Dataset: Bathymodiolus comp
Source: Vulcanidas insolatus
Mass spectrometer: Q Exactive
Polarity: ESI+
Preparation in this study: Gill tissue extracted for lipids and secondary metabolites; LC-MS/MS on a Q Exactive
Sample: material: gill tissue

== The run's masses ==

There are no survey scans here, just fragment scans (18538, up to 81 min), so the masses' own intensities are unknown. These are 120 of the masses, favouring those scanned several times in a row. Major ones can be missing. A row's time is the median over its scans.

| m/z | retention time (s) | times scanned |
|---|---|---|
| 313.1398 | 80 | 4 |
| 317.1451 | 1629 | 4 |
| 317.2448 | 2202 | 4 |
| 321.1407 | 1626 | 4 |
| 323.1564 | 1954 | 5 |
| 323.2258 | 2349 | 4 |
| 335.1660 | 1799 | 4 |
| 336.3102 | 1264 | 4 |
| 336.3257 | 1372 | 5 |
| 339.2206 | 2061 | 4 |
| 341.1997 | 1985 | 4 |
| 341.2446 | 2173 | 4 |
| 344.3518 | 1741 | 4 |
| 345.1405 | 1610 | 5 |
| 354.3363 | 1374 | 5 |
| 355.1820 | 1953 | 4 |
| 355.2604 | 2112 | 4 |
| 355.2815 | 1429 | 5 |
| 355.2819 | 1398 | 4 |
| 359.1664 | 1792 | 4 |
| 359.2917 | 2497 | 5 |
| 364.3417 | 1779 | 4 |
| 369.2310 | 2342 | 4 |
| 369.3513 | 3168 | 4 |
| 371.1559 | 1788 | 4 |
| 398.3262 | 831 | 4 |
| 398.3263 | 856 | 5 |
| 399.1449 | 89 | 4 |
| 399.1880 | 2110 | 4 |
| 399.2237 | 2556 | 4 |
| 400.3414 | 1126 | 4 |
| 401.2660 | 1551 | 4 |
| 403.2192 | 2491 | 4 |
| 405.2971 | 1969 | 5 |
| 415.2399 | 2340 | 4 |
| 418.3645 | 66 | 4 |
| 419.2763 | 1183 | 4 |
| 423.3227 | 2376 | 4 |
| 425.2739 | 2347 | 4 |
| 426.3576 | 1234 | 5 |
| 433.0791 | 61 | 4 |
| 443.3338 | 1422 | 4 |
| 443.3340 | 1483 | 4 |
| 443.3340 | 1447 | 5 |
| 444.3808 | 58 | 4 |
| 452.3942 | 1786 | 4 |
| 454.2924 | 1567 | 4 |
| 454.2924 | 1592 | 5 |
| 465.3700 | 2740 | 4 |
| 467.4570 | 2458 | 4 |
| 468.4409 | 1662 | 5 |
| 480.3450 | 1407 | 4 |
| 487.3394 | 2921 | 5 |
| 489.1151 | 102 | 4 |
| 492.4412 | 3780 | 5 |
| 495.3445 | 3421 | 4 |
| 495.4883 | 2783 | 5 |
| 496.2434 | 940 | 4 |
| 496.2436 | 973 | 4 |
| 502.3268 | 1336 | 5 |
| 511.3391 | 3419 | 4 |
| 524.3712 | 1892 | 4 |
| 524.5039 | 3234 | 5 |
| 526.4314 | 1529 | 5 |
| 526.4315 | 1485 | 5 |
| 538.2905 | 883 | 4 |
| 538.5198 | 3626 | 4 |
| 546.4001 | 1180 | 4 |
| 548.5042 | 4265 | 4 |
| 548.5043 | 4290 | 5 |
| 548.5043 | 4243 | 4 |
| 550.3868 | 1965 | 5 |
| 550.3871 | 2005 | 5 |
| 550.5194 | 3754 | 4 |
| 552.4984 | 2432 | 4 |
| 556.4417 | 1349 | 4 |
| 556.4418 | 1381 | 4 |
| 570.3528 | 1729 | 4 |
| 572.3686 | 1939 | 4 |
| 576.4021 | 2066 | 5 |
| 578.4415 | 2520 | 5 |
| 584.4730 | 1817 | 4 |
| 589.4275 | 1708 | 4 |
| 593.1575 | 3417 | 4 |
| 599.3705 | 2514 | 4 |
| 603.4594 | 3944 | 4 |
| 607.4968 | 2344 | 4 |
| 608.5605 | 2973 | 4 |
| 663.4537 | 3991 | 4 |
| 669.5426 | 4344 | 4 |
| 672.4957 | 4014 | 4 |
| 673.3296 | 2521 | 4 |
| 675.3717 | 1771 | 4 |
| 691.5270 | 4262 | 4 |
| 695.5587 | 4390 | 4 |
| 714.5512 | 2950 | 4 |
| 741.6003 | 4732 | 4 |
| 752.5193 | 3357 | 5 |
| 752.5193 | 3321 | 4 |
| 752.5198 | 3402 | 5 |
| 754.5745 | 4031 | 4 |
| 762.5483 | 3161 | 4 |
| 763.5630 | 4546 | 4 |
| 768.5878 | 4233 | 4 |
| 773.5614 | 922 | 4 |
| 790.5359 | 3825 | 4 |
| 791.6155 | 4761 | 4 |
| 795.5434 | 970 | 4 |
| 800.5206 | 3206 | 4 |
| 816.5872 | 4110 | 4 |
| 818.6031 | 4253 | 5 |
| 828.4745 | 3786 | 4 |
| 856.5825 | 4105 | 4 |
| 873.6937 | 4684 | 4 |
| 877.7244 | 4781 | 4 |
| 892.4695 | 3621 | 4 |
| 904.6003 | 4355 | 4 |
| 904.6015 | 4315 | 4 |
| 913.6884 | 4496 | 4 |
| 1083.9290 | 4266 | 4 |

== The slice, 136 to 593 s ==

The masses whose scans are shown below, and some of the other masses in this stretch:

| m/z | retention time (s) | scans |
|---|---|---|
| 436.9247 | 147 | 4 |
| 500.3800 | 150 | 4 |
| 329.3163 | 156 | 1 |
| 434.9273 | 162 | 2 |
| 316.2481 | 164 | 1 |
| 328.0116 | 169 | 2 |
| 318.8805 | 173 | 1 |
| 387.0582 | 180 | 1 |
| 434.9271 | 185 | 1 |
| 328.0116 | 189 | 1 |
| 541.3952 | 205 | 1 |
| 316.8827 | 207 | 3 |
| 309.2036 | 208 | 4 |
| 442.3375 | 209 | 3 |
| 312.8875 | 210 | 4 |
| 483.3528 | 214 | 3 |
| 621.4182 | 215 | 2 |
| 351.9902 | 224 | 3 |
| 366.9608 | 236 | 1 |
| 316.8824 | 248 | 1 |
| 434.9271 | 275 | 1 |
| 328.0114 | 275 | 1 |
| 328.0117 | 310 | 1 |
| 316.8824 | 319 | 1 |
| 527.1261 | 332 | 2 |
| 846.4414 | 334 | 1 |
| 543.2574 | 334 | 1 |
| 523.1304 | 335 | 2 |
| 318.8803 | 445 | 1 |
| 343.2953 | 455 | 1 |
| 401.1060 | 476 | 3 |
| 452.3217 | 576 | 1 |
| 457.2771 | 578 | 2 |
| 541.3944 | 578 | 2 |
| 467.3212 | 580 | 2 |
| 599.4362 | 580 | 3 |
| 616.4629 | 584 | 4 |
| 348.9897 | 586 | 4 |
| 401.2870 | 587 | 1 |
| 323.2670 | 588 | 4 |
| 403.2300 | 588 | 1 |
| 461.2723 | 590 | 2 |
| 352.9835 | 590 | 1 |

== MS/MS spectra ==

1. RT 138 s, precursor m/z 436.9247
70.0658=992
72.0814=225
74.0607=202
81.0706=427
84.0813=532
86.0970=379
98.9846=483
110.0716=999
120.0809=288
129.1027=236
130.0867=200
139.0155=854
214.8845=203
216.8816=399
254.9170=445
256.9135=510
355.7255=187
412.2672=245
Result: Likely inorganic or metal-containing ion. A better scan would help confirm this. Confidence 0.77.

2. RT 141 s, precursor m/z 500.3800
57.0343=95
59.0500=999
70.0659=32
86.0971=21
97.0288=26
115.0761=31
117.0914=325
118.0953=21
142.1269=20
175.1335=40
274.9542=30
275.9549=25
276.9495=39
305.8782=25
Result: [M+NH4]+ of C24H50O9, probably PPG (8), CC(O)COC(C)COC(C)COC(C)COC(C)COC(C)COC(C)COC(C)CO. Confidence 0.71. Class: Organooxygen compounds.
Annotated peaks:
  175.1335 = C9H19O3+
  117.0914 = C6H13O2+
  59.0500 = C3H7O+
  57.0343 = C3H5O+
Candidates for C24H50O9 [M+NH4]+, with the chance of each:
  PPG (8), CC(O)COC(C)COC(C)COC(C)COC(C)COC(C)COC(C)COC(C)CO: 0.71
  CC(O)COC(C)COC(C)COC(C)COCC(C)OCC(C)OCC(C)OCC(C)O: 0.06
  not listed: 0.23

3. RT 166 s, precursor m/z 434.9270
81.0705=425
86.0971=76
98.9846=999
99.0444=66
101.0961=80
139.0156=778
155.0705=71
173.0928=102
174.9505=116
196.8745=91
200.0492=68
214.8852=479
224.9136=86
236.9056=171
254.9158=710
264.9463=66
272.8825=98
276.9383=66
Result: Likely inorganic or metal-containing ion. Confidence 0.80.

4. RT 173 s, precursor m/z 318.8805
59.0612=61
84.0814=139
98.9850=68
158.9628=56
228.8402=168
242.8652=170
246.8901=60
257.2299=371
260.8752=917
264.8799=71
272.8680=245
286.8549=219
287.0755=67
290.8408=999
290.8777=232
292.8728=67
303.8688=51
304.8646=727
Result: Likely inorganic or metal-containing ion. Confidence 0.80.

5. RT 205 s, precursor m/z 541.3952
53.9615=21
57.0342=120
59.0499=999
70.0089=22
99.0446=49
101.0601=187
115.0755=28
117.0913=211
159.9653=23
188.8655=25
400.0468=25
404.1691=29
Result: [M+H]+ of C27H56O10, probably PPG (9), CC(O)COC(C)COC(C)COC(C)COC(C)COC(C)COC(C)COC(C)COC(C)CO. Confidence 0.71.
Annotated peaks:
  117.0913 = C6H13O2+
  101.0601 = C5H9O2+
  99.0446 = C5H7O2+
  59.0499 = C3H7O+
  57.0342 = C3H5O+
Candidates for C27H56O10 [M+H]+, with the chance of each:
  PPG (9), CC(O)COC(C)COC(C)COC(C)COC(C)COC(C)COC(C)COC(C)COC(C)CO: 0.71
  not listed: 0.29

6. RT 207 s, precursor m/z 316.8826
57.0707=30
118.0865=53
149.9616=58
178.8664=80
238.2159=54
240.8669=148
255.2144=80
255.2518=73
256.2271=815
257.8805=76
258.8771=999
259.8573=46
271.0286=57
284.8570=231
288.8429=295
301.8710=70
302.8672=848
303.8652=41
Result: Likely inorganic or metal-containing ion. Confidence 0.80.

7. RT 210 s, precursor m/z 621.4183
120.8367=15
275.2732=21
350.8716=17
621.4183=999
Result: Ion formula C30H62NaO11+; adduct and structure open. This ion alone may not settle the call.

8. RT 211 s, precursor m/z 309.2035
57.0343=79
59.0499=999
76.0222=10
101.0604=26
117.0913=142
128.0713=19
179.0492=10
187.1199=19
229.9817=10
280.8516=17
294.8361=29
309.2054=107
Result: Tentative composition C16H30NaO4+. This spectrum alone may not be enough to confirm it. Confidence 0.69.
Annotated peaks:
  309.2054 = C16H30NaO4+ precursor
  117.0913 = C6H13O2+
  59.0499 = C3H7O+
  57.0343 = C3H5O+
Candidates for C16H30O4 [M+Na]+, with the chance of each:
  2,2,4-Trimethyl-1,3-pentadienol diisobutyrate, CC(C)C(=O)OCC(C)(C)C(OC(=O)C(C)C)C(C)C: 0.43
  (3-butanoyloxy-2,2,4-trimethylpentyl) butanoate, CCCC(=O)OCC(C)(C)C(OC(=O)CCC)C(C)C: 0.04
  2,4,4-trimethylpentane-1,3-diyl bis(2-methylpropanoate), CC(C)C(=O)OCC(C)C(OC(=O)C(C)C)C(C)(C)C: 0.04
  not listed: 0.49

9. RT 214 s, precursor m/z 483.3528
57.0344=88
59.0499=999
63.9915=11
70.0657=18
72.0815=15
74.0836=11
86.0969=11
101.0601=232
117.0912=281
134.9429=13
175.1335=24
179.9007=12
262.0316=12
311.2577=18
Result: Tentatively PPG (8), CC(O)COC(C)COC(C)COC(C)COC(C)COC(C)COC(C)COC(C)CO (C24H50O9, [M+H]+). Confidence 0.58.
Annotated peaks:
  117.0912 = C6H13O2+
  101.0601 = C5H9O2+
  59.0499 = C3H7O+
  57.0344 = C3H5O+
Candidates for C24H50O9 [M+H]+, with the chance of each:
  PPG (8), CC(O)COC(C)COC(C)COC(C)COC(C)COC(C)COC(C)COC(C)CO: 0.58
  not listed: 0.42

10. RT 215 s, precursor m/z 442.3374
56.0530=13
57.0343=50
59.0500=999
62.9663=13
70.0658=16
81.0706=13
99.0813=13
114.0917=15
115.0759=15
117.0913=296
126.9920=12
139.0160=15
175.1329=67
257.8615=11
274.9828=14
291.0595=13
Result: [M+NH4]+ of C21H44O8, probably PPG (7), CC(O)COC(C)COC(C)COC(C)COC(C)COC(C)COC(C)CO. Confidence 0.85. Class: Organooxygen compounds.
Annotated peaks:
  175.1329 = C9H19O3+
  117.0913 = C6H13O2+
  59.0500 = C3H7O+
  57.0343 = C3H5O+
Candidates for C21H44O8 [M+NH4]+, with the chance of each:
  PPG (7), CC(O)COC(C)COC(C)COC(C)COC(C)COC(C)COC(C)CO: 0.85
  CC(O)COCC(C)OCC(C)OCC(C)OCC(C)OCC(C)OCC(C)O: 0.03
  not listed: 0.12

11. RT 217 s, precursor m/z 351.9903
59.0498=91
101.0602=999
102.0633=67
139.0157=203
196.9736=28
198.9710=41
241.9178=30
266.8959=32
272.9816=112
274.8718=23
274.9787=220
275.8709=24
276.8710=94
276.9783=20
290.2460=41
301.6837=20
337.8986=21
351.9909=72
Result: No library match. No confident formula. Fragments with one fitting formula: 101.0602 C5H9O2+, 59.0498 C3H7O+.

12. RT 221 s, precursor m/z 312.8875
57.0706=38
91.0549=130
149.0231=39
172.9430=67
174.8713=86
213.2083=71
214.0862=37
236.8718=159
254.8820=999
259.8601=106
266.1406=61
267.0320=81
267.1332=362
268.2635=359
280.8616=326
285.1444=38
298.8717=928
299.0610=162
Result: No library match. No confident formula. Precursor loses CH4O to 280.8616. Fragments with one fitting formula: 91.0549 C7H7+.

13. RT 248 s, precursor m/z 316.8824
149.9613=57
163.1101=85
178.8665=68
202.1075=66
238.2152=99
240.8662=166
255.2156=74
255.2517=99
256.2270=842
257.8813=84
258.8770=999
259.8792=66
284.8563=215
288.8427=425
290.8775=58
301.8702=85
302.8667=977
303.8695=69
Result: Likely inorganic or metal-containing ion. Confidence 0.80.

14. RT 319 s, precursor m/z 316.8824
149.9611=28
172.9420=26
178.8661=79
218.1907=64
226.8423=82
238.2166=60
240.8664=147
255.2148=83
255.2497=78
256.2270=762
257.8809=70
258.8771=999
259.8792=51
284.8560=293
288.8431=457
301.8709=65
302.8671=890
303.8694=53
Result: Likely inorganic or metal-containing ion. Confidence 0.80.

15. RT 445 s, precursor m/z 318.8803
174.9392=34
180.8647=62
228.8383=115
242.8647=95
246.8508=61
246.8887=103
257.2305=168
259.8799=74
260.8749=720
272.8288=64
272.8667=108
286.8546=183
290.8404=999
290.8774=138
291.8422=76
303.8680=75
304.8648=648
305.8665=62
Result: Likely inorganic or metal-containing ion. Confidence 0.80.

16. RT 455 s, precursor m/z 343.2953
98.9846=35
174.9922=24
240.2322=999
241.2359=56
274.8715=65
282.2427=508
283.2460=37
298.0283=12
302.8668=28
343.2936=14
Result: Ion formula C19H39N2O3+; adduct and structure open. Confidence 1.00.
Annotated peaks:
  343.2936 = C19H39N2O3+ precursor
  282.2427 = C17H32NO2+ (loss of C2H7NO)
  240.2322 = C15H30NO+

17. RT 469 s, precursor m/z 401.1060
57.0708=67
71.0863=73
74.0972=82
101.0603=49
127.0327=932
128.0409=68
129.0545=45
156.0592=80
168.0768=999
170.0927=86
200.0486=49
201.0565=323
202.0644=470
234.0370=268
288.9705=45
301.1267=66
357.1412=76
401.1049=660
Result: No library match. Ranked ion formulas (unconfirmed): C14H21N6O4S2+ 0.18. Fragments with one fitting formula: 170.0927 C7H12N3O2+, 168.0768 C7H10N3O2+, 74.0972 C4H12N+.

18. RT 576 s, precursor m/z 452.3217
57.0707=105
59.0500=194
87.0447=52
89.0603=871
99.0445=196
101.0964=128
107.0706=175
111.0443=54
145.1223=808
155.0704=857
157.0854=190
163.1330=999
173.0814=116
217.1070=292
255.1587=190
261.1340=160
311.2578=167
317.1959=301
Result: Tentatively Bis[2-(2-butoxyethoxy)ethyl] hexandioate, CCCCOCCOCCOC(=O)CCCCC(=O)OCCOCCOCCCC (C22H42O8, [M+NH4]+). Confidence 0.70.
Annotated peaks:
  217.1070 = C10H17O5+
  173.0814 = C8H13O4+
  163.1330 = C8H19O3+
  155.0704 = C8H11O3+
  145.1223 = C8H17O2+
  111.0443 = C6H7O2+
  107.0706 = C4H11O3+
  101.0964 = C6H13O+
  99.0445 = C5H7O2+
  89.0603 = C4H9O2+
  87.0447 = C4H7O2+
  59.0500 = C3H7O+
  57.0707 = C4H9+
Candidates for C22H42O8 [M+NH4]+, with the chance of each:
  Bis[2-(2-butoxyethoxy)ethyl] hexandioate, CCCCOCCOCCOC(=O)CCCCC(=O)OCCOCCOCCCC: 0.70
  bis[2-(2-butoxyethoxy)ethyl] 2-propylpropanedioate, CCCCOCCOCCOC(=O)C(CCC)C(=O)OCCOCCOCCCC: 0.03
  not listed: 0.27

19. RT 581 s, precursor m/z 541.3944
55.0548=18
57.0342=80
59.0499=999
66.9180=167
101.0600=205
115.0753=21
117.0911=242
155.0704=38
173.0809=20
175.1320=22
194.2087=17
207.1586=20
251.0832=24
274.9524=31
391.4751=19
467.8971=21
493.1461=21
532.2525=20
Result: [M+H]+ of C27H56O10, probably PPG (9), CC(O)COC(C)COC(C)COC(C)COC(C)COC(C)COC(C)COC(C)COC(C)CO. Confidence 0.70. Class: Organooxygen compounds.
Annotated peaks:
  117.0911 = C6H13O2+
  101.0600 = C5H9O2+
  59.0499 = C3H7O+
  57.0342 = C3H5O+
Candidates for C27H56O10 [M+H]+, with the chance of each:
  PPG (9), CC(O)COC(C)COC(C)COC(C)COC(C)COC(C)COC(C)COC(C)COC(C)CO: 0.70
  not listed: 0.30

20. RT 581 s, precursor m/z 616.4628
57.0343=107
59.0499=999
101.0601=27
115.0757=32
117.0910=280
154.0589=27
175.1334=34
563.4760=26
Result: Tentatively PPG (10), CC(O)COC(C)COC(C)COC(C)COC(C)COC(C)COC(C)COC(C)COC(C)COC(C)CO (C30H62O11, [M+NH4]+). Confidence 0.58.
Annotated peaks:
  117.0910 = C6H13O2+
  59.0499 = C3H7O+
  57.0343 = C3H5O+
Candidates for C30H62O11 [M+NH4]+, with the chance of each:
  PPG (10), CC(O)COC(C)COC(C)COC(C)COC(C)COC(C)COC(C)COC(C)COC(C)COC(C)CO: 0.58
  CC(O)COC(C)COC(C)COC(C)COC(C)COCC(C)OCC(C)OCC(C)OCC(C)OCC(C)O: 0.06
  not listed: 0.36

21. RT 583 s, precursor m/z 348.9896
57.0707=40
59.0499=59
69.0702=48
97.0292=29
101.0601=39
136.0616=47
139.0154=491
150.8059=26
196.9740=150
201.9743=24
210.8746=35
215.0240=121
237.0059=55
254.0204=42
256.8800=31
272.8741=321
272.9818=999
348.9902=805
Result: Ion formula C9H18Cl3NaO4P+; adduct and structure open.

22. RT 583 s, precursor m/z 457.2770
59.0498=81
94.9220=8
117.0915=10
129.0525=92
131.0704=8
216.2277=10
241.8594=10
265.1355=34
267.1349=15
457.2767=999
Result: Appears at about the same time as scan 18, and together they fit one molecule, C22H42O8, as [M+NH4]+ there and [M+Na]+ here. The ion is then C22H42NaO8+.
Annotated peaks:
  457.2767 = C22H42NaO8+ precursor
  131.0704 = C6H11O3+
  129.0525 = C4H10NaO3+
  117.0915 = C6H13O2+
  59.0498 = C3H7O+
Candidates for C22H42O8 [M+Na]+, with the chance of each:
  C=C(C)C(=O)OCC(C)OCC(C)OCC(C)OCC(C)OCC(C)OCC(C)O: 0.07
  C=C(C)C(=O)OC(C)COC(C)COC(C)COC(C)COC(C)COC(C)CO: 0.07
  Bis[2-(2-butoxyethoxy)ethyl] hexandioate, CCCCOCCOCCOC(=O)CCCCC(=O)OCCOCCOCCCC: 0.03
  not listed: 0.83

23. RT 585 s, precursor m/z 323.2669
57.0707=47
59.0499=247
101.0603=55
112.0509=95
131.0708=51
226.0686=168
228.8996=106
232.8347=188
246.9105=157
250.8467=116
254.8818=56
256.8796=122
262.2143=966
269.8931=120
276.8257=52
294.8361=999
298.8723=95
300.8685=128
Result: Tentative composition C17H36N2NaO2+. Much of the strong signal is not assigned to this ion.

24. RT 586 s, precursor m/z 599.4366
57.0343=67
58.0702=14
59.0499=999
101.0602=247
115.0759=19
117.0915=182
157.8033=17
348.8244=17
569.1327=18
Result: Tentatively CC(O)COC(C)COC(C)COC(C)COC(C)COCC(C)OCC(C)OCC(C)OCC(C)OCC(C)O or a related isomer (C30H62O11, [M+H]+). Confidence 0.52.
Annotated peaks:
  117.0915 = C6H13O2+
  101.0602 = C5H9O2+
  59.0499 = C3H7O+
  57.0343 = C3H5O+

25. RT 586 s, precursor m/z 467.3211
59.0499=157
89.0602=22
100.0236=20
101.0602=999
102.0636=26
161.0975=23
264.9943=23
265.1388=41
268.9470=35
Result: Tentative composition C23H47O9+. Confidence 0.52.
Annotated peaks:
  101.0602 = C5H9O2+
  59.0499 = C3H7O+
Candidates for C23H46O9 [M+H]+, with the chance of each:
  CC(=O)OC(C)COC(C)COC(C)COC(C)COC(C)COC(C)COC(C)CO (in silico): 0.11
  not listed: 0.89

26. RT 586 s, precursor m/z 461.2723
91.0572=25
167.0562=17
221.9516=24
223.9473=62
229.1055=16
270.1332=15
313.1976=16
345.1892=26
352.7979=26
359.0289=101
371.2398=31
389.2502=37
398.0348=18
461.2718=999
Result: Likely siloxane background ion. A better scan would help confirm this. Confidence 0.93.

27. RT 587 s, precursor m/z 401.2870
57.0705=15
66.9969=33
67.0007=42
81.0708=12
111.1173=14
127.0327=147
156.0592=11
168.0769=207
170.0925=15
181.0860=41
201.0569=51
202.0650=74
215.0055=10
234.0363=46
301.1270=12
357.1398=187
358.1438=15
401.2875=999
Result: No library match. No confident formula. Fragments with one fitting formula: 170.0925 C7H12N3O2+, 168.0769 C7H10N3O2+, 111.1173 C8H15+, 57.0705 C4H9+.

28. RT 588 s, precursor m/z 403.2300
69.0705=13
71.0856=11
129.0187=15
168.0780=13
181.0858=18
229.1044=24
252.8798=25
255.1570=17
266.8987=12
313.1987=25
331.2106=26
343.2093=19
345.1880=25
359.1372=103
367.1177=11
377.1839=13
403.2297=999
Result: Tentative composition C18H36NaO8+.

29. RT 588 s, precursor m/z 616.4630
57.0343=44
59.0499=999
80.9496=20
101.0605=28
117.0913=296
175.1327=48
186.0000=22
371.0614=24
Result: Tentatively PPG (10), CC(O)COC(C)COC(C)COC(C)COC(C)COC(C)COC(C)COC(C)COC(C)COC(C)CO (C30H62O11, [M+NH4]+). Confidence 0.58.
Annotated peaks:
  175.1327 = C9H19O3+
  117.0913 = C6H13O2+
  59.0499 = C3H7O+
  57.0343 = C3H5O+
Candidates for C30H62O11 [M+NH4]+, with the chance of each:
  PPG (10), CC(O)COC(C)COC(C)COC(C)COC(C)COC(C)COC(C)COC(C)COC(C)COC(C)CO: 0.58
  CC(O)COC(C)COC(C)COC(C)COC(C)COCC(C)OCC(C)OCC(C)OCC(C)OCC(C)O: 0.06
  not listed: 0.36

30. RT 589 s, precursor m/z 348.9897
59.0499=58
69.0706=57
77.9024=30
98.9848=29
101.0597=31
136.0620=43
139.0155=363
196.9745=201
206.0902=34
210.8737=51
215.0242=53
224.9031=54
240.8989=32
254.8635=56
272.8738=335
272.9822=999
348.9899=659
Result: Likely Tris(1-chloro-2-propyl)phosphate, CC(CCl)OP(=O)(OC(C)CCl)OC(C)CCl or a close isomer (C9H18Cl3O4P, [M+Na]+). Confidence 0.80.
Annotated peaks:
  348.9899 = C9H18Cl3NaO4P+ precursor
  69.0706 = C5H9+
  59.0499 = C3H7O+
Candidates for C9H18Cl3O4P [M+Na]+, with the chance of each:
  Tris(1-chloro-2-propyl)phosphate, CC(CCl)OP(=O)(OC(C)CCl)OC(C)CCl: 0.47
  Tris(3-chloropropyl) phosphate, O=P(OCCCCl)(OCCCCl)OCCCCl: 0.09
  Tris(2-chloropropyl) phosphate, CC(Cl)COP(=O)(OCC(C)Cl)OCC(C)Cl: 0.06
  bis(1-chloropropan-2-yl) 2-chloropropyl phosphate, CC(Cl)COP(=O)(OC(C)CCl)OC(C)CCl: 0.05
  not listed: 0.33

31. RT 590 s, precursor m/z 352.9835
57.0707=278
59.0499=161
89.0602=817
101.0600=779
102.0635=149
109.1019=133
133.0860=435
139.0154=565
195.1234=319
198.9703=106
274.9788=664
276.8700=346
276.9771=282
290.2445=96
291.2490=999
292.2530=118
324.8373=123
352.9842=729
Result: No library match. No confident formula. Fragments with one fitting formula: 133.0860 C6H13O3+, 109.1019 C8H13+, 101.0600 C5H9O2+, 89.0602 C4H9O2+. Commonly read as 133.0860 (polyethylene glycol unit), 89.0602 (polyethylene glycol unit), though other structures fit.

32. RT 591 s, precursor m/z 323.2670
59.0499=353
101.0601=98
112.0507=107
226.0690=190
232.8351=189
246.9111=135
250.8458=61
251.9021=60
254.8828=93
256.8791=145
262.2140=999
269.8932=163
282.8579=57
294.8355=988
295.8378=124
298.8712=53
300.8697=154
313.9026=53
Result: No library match. No confident formula. Fragments with one fitting formula: 112.0507 C4H6N3O+, 101.0601 C5H9O2+.

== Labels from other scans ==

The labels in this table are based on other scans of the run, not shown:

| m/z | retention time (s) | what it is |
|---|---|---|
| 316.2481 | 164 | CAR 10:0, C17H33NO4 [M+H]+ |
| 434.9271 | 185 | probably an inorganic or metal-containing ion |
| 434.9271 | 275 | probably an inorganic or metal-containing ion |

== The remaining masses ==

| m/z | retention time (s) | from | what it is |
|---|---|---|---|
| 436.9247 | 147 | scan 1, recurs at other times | probably an inorganic or metal-containing ion (perhaps background, or a peak's tail) |
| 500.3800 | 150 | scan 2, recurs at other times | likely PPG (8), C24H50O9 [M+NH4]+, usually a lab contaminant (perhaps background, or a peak's tail) |
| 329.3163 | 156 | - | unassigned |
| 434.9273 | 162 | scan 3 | probably an inorganic or metal-containing ion |
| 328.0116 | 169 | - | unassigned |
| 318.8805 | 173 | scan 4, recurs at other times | probably an inorganic or metal-containing ion (perhaps background, or a peak's tail) |
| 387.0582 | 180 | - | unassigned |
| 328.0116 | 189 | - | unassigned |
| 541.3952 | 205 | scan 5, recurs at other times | likely PPG (9), C27H56O10 [M+H]+, usually a lab contaminant (perhaps background, or a peak's tail) |
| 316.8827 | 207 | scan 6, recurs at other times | probably an inorganic or metal-containing ion (perhaps background, or a peak's tail) |
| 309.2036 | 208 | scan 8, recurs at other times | tentatively C16H30NaO4+ (perhaps background, or a peak's tail) |
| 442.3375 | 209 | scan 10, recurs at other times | likely PPG (7), C21H44O8 [M+NH4]+, usually a lab contaminant (perhaps background, or a peak's tail) |
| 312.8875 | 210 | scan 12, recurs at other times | unassigned (perhaps background, or a peak's tail) |
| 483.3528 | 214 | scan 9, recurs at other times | tentatively PPG (8), C24H50O9 [M+H]+, usually a lab contaminant (perhaps background, or a peak's tail) |
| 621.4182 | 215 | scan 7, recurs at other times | probably C30H62NaO11+ (perhaps background, or a peak's tail) |
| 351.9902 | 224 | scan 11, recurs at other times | unassigned (perhaps background, or a peak's tail) |
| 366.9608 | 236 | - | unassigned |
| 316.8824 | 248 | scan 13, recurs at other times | probably an inorganic or metal-containing ion (perhaps background, or a peak's tail) |
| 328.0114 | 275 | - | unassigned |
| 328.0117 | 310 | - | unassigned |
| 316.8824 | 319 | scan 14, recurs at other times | probably an inorganic or metal-containing ion (perhaps background, or a peak's tail) |
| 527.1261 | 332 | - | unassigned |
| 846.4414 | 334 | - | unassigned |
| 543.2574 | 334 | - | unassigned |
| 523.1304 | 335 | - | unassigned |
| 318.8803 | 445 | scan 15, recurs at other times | probably an inorganic or metal-containing ion (perhaps background, or a peak's tail) |
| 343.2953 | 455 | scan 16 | C19H39N2O3+ |
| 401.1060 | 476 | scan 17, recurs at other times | unassigned (perhaps background, or a peak's tail) |
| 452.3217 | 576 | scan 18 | tentatively Bis[2-(2-butoxyethoxy)ethyl] hexandioate, C22H42O8 [M+NH4]+, usually a lab contaminant |
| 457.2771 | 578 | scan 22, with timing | probably [M+Na]+ of the molecule that gives 452.3217 (tentatively Bis[2-(2-butoxyethoxy)ethyl] hexandioate), usually a lab contaminant |
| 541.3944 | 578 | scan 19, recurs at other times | likely PPG (9), C27H56O10 [M+H]+, usually a lab contaminant (perhaps background, or a peak's tail) |
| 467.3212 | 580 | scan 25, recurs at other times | tentatively C23H47O9+ (perhaps background, or a peak's tail) |
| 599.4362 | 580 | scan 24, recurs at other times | tentatively CC(O)COC(C)COC(C)COC(C)COC(C)COCC(C)OCC(C)OCC(C)OCC(C)OCC(C)O or an isomer, C30H62O11 [M+H]+, usually a lab contaminant (perhaps background, or a peak's tail) |
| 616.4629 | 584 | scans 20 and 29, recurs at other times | tentatively PPG (10), C30H62O11 [M+NH4]+, usually a lab contaminant (perhaps background, or a peak's tail) |
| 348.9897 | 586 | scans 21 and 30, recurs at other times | likely Tris(1-chloro-2-propyl)phosphate or an isomer, C9H18Cl3O4P [M+Na]+, usually a lab contaminant (perhaps background, or a peak's tail) |
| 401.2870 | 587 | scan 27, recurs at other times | unassigned (perhaps background, or a peak's tail) |
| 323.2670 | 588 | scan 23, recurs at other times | tentatively C17H36N2NaO2+ (the spectrum may be mixed) (perhaps background, or a peak's tail) |
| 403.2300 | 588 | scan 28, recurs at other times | tentatively C18H36NaO8+ (perhaps background, or a peak's tail) |
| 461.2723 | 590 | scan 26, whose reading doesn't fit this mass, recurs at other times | unassigned (perhaps background, or a peak's tail) |
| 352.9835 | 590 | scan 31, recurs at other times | unassigned (perhaps background, or a peak's tail) |

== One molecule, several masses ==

- At 576 s, 2 masses probably come from one molecule, tentatively Bis[2-(2-butoxyethoxy)ethyl] hexandioate (C22H42O8), usually a lab contaminant: 452.3217 [M+NH4]+ and 457.2771 [M+Na]+.